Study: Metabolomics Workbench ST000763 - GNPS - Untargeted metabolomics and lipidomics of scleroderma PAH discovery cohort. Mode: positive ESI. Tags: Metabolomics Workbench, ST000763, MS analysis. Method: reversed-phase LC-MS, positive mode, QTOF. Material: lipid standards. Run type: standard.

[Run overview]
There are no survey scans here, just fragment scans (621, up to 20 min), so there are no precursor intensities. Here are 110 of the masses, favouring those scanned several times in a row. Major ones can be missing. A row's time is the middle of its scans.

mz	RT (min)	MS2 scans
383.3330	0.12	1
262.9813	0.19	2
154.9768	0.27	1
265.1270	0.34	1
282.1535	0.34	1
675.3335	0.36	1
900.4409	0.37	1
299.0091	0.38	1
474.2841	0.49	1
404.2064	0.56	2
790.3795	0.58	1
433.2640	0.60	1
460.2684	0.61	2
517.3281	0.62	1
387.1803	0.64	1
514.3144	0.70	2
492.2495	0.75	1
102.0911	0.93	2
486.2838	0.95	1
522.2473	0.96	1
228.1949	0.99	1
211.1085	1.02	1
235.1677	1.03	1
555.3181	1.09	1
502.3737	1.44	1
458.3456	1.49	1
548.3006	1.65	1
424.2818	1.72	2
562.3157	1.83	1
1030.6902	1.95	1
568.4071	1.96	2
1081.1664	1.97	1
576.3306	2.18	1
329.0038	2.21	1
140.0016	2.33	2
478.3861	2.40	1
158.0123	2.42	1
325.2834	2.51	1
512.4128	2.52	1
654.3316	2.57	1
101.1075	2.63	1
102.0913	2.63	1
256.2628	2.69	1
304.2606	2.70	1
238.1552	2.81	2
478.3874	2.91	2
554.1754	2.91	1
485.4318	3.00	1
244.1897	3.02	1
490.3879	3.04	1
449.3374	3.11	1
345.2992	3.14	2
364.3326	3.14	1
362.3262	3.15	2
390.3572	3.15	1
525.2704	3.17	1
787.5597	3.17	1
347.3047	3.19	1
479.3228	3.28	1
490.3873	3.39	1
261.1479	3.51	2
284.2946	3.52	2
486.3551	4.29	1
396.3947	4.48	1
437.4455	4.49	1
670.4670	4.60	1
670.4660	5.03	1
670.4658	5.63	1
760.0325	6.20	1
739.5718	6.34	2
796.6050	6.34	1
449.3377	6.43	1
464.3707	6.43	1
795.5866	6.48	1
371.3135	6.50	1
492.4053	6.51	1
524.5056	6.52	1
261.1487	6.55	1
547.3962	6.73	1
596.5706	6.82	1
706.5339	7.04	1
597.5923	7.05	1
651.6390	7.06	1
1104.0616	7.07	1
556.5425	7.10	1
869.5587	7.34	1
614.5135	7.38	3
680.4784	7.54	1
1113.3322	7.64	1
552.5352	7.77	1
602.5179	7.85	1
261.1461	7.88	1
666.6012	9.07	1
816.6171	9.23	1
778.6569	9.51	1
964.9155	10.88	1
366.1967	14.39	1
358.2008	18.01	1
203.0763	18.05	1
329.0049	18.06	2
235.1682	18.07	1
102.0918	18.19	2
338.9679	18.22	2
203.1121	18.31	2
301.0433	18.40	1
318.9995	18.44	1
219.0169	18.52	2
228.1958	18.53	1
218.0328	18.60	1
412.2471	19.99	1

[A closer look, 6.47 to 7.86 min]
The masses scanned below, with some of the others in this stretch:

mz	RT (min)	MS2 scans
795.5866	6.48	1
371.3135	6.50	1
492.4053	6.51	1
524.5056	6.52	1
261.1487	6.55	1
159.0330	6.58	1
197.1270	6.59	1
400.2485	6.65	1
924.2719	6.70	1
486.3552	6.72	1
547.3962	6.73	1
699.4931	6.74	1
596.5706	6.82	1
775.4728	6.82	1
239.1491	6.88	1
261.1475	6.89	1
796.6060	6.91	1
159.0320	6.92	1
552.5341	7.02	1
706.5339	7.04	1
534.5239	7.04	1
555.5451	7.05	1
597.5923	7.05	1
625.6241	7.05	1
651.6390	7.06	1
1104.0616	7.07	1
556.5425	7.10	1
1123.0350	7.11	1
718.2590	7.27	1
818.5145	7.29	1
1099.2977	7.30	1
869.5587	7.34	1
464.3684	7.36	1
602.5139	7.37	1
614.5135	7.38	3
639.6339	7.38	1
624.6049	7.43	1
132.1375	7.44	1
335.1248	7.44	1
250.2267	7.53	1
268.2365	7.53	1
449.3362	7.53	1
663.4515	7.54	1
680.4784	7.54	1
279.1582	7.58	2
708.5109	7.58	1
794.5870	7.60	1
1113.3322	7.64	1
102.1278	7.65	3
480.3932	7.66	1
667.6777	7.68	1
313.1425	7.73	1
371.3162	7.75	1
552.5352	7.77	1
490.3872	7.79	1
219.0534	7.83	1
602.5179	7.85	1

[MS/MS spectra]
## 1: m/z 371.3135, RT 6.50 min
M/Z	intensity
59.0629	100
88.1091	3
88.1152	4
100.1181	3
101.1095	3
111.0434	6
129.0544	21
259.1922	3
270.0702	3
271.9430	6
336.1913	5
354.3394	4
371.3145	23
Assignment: Best ion formula, uncertain: C22H43O4+. The call may need more than this one scan.

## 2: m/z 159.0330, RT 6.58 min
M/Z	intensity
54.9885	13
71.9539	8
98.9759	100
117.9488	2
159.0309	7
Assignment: Likely inorganic or metal-containing ion. Confidence 0.80.

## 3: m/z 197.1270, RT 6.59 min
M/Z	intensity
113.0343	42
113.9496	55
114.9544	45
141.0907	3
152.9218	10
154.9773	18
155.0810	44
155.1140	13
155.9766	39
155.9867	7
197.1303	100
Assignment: Likely formula C10H16N2O2 ([M+H]+, ion C10H17N2O2+).

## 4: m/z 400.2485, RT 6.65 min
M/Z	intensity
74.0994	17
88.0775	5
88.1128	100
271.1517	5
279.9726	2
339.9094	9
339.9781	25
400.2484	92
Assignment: Fragments with one fitting formula: 88.1128 C5H14N+. Formula candidates: C21H38NO4S+ 0.09.

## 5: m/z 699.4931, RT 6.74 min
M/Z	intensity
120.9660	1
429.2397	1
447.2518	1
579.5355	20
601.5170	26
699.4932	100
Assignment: Likely formula C37H73O8P ([M+Na]+, ion C37H73NaO8P+). Confidence 0.80.
Annotated peaks:
- 579.5355 = C35H72NaO4+
- 601.5170 = C37H70NaO4+
- 699.4932 = C37H73NaO8P+ precursor

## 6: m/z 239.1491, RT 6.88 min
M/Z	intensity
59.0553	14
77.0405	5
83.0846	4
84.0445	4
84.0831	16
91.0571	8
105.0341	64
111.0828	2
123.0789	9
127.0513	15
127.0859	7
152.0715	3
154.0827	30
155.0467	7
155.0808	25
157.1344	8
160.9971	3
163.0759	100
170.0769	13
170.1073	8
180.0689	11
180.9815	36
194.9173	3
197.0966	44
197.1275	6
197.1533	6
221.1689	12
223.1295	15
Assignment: Best ion formula, uncertain: C10H23O6+. The call may need more than this one scan.

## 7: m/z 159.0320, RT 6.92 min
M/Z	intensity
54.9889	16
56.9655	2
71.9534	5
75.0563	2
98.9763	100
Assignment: Likely inorganic or metal-containing ion. Confidence 0.80.

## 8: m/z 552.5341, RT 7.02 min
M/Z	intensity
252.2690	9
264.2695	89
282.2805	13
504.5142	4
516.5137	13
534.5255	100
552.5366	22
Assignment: Cer 18:1;O2/17:0, C35H69NO3, [M+H]+; ceramide by its class-specific fragments.
Annotated peaks:
- 252.2690 = C17H34N+
- 264.2695 = C18H34N+
- 282.2805 = C18H36NO+
- 516.5137 = C35H66NO+
- 534.5255 = C35H68NO2+
- 552.5366 = C35H70NO3+ precursor

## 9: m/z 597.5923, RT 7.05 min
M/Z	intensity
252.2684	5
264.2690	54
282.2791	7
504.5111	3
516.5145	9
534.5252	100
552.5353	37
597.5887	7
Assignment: Likely the lipid Cer 37:1;O2 (C37H73NO3, [M+NH4]+). Confidence 0.81.
Annotated peaks:
- 252.2684 = C17H34N+
- 264.2690 = C18H34N+
- 282.2791 = C18H36NO+
- 516.5145 = C35H66NO+
- 534.5252 = C35H68NO2+
- 552.5353 = C35H70NO3+
- 597.5887 = C37H77N2O3+ precursor

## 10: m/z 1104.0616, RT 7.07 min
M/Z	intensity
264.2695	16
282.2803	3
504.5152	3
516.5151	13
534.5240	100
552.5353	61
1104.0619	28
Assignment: Comes out with scan 8, and together they fit one molecule, C35H69NO3, as [M+H]+ there and [2M+H]+ here. The ion is then C70H139N2O6+.

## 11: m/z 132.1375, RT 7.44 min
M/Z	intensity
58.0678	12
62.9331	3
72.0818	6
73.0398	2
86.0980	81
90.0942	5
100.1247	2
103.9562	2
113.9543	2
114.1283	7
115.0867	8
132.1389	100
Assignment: Best ion formula, uncertain: C7H18NO+. The call may need more than this one scan.

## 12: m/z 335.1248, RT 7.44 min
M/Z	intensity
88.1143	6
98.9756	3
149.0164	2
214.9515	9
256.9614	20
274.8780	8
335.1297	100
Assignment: Composition C19H20NaO4+; not identified further. Another ion of the same compound would help confirm this.

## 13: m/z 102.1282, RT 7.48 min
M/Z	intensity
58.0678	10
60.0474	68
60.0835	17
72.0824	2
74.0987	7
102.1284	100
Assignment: Best ion formula, uncertain: C6H16N+.

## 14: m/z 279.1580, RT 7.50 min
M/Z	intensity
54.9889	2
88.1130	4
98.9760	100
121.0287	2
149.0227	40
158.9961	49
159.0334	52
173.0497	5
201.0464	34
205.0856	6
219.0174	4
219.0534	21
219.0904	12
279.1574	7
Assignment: Likely calcium adduct ion: CaC10H27N2O4+. Confidence 0.73.

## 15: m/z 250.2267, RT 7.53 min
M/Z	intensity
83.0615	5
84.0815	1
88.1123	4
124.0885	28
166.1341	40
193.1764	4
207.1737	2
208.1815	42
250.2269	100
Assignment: Likely formula C15H27N3 ([M+H]+, ion C15H28N3+). Confidence 0.87.
Annotated peaks:
- 83.0615 = C4H7N2+
- 88.1123 = C5H14N+
- 124.0885 = C6H10N3+
- 166.1341 = C9H16N3+
- 208.1815 = C12H22N3+
- 250.2269 = C15H28N3+ precursor

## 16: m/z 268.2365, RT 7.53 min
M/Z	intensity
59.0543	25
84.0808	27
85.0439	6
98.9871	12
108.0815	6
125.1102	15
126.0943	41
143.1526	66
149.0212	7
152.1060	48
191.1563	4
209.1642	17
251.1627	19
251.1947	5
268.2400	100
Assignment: Precursor loses C3H9N to 209.1642. Fragments with one fitting formula: 84.0808 C5H10N+.

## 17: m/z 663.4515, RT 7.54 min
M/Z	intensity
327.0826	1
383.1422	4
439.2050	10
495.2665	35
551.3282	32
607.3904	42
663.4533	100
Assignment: Tris(2,4-di-tert-butylphenyl)phosphate, C42H63O4P, [M+H]+, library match (level 2). SMILES CC(C)(C)c1ccc(OP(=O)(Oc2ccc(C(C)(C)C)cc2C(C)(C)C)Oc2ccc(C(C)(C)C)cc2C(C)(C)C)c(C(C)(C)C)c1.
Annotated peaks:
- 383.1422 = C22H24O4P+
- 439.2050 = C26H32O4P+
- 495.2665 = C30H40O4P+
- 551.3282 = C34H48O4P+
- 607.3904 = C38H56O4P+
- 663.4533 = C42H64O4P+ precursor

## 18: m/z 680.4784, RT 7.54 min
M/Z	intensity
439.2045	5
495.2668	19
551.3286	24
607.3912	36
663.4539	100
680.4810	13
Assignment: Comes out with scan 17, and together they fit one molecule, C42H63O4P, as [M+H]+ there and [M+NH4]+ here. [M+NH4]+ of C42H63O4P, probably Tris(2,4-di-tert-butylphenyl)phosphate, CC(C)(C)c1ccc(OP(=O)(Oc2ccc(C(C)(C)C)cc2C(C)(C)C)Oc2ccc(C(C)(C)C)cc2C(C)(C)C)c(C(C)(C)C)c1. Confidence 0.73. Likely class: Organic phosphoric acids and derivatives.
Chance of each structure for C42H63O4P [M+NH4]+:
- Tris(2,4-di-tert-butylphenyl)phosphate, CC(C)(C)c1ccc(OP(=O)(Oc2ccc(C(C)(C)C)cc2C(C)(C)C)Oc2ccc(C(C)(C)C)cc2C(C)(C)C)c(C(C)(C)C)c1 (73%)
- tris(3,5-ditert-butylphenyl) phosphate, CC(C)(C)c1cc(OP(=O)(Oc2cc(C(C)(C)C)cc(C(C)(C)C)c2)Oc2cc(C(C)(C)C)cc(C(C)(C)C)c2)cc(C(C)(C)C)c1 (4%)
- not listed (23%)
Annotated peaks:
- 439.2045 = C26H32O4P+
- 495.2668 = C30H40O4P+
- 551.3286 = C34H48O4P+
- 607.3912 = C38H56O4P+
- 663.4539 = C42H64O4P+
- 680.4810 = C42H67NO4P+ precursor

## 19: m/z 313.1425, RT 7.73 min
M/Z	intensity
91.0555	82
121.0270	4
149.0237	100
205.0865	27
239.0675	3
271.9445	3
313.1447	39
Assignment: [M+H]+ of C19H20O4; probably Benzyl butyl phthalate, CCCCOC(=O)c1ccccc1C(=O)OCc1ccccc1 or a near isomer. Confidence 0.81. Likely class: Benzene and substituted derivatives.
Chance of each structure for C19H20O4 [M+H]+:
- Benzyl butyl phthalate, CCCCOC(=O)c1ccccc1C(=O)OCc1ccccc1 (45%)
- not listed (55%)
Annotated peaks:
- 91.0555 = C7H7+
- 149.0237 = C8H5O3+
- 205.0865 = C12H13O3+
- 313.1447 = C19H21O4+ precursor

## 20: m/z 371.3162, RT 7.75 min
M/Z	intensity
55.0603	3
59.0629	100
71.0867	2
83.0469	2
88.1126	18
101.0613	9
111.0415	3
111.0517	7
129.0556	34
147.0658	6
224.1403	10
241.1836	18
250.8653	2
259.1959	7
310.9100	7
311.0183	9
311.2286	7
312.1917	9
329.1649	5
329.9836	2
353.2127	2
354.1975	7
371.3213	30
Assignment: Best ion formula, uncertain: C22H43O4+. The call may need more than this one scan.

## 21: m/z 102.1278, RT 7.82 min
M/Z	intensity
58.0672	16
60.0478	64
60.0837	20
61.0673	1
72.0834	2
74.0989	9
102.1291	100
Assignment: Best ion formula, uncertain: C6H16N+.

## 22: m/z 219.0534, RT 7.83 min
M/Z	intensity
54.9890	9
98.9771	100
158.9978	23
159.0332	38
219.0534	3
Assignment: Likely metal adduct ion. Confidence 0.60.

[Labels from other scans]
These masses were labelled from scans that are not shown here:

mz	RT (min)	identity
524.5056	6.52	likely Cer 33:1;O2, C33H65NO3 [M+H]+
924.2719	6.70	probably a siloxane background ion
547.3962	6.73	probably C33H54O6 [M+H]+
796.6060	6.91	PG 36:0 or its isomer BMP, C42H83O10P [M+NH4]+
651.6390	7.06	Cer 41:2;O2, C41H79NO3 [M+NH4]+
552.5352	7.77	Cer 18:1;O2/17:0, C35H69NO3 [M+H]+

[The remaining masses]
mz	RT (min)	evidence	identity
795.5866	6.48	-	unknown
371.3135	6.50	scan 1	tentatively C22H43O4+
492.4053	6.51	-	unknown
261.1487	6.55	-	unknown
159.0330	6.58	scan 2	probably an inorganic or metal-containing ion
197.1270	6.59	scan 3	probably C10H16N2O2 [M+H]+
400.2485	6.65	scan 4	unknown
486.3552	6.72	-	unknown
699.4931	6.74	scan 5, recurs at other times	probably C37H73O8P [M+Na]+ (perhaps background, or a peak's tail)
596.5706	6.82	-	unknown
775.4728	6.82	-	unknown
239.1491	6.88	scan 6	tentatively C10H23O6+
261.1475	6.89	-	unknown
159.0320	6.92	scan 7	probably an inorganic or metal-containing ion
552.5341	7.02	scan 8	Cer 18:1;O2/17:0, C35H69NO3 [M+H]+
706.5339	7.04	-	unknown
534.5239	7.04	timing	probably [M+H-H2O]+ of the molecule that gives 552.5341 (Cer 18:1;O2/17:0)
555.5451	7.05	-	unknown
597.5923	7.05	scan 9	likely Cer 37:1;O2, C37H73NO3 [M+NH4]+
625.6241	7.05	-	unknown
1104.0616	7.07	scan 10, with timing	probably [2M+H]+ of the molecule that gives 552.5341 (Cer 18:1;O2/17:0)
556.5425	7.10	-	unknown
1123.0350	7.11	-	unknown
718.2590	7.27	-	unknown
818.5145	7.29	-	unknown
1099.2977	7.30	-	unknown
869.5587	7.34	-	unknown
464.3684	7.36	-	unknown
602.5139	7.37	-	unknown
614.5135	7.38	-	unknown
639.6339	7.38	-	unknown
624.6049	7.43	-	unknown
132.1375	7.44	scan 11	tentatively C7H18NO+
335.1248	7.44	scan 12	probably C19H20NaO4+
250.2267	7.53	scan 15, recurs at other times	probably C15H27N3 [M+H]+ (perhaps background, or a peak's tail)
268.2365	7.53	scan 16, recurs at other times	unknown (perhaps background, or a peak's tail)
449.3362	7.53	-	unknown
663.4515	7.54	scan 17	putatively Tris(2,4-di-tert-butylphenyl)phosphate, C42H63O4P [M+H]+, usually a lab contaminant
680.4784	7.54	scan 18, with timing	probably [M+NH4]+ of the molecule that gives 663.4515 (putatively Tris(2,4-di-tert-butylphenyl)phosphate), usually a lab contaminant
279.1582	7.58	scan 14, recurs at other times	probably a calcium adduct ion (perhaps background, or a peak's tail)
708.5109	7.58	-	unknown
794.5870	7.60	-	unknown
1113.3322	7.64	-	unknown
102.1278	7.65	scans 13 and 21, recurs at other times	tentatively C6H16N+ (perhaps background, or a peak's tail)
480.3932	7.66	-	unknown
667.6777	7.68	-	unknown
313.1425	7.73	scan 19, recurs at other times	likely Benzyl butyl phthalate or an isomer, C19H20O4 [M+H]+, usually a lab contaminant (perhaps background, or a peak's tail)
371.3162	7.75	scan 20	tentatively C22H43O4+
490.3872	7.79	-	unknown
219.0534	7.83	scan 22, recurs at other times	probably a metal adduct ion (perhaps background, or a peak's tail)
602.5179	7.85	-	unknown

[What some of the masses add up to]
- At 7.02 min, 3 masses probably come from one molecule, Cer 18:1;O2/17:0 (C35H69NO3): 552.5341 [M+H]+, 534.5239 [M+H-H2O]+ and 1104.0616 [2M+H]+.
- At 7.54 min, 2 masses probably come from one molecule, putatively Tris(2,4-di-tert-butylphenyl)phosphate (C42H63O4P), usually a lab contaminant: 663.4515 [M+H]+ and 680.4784 [M+NH4]+.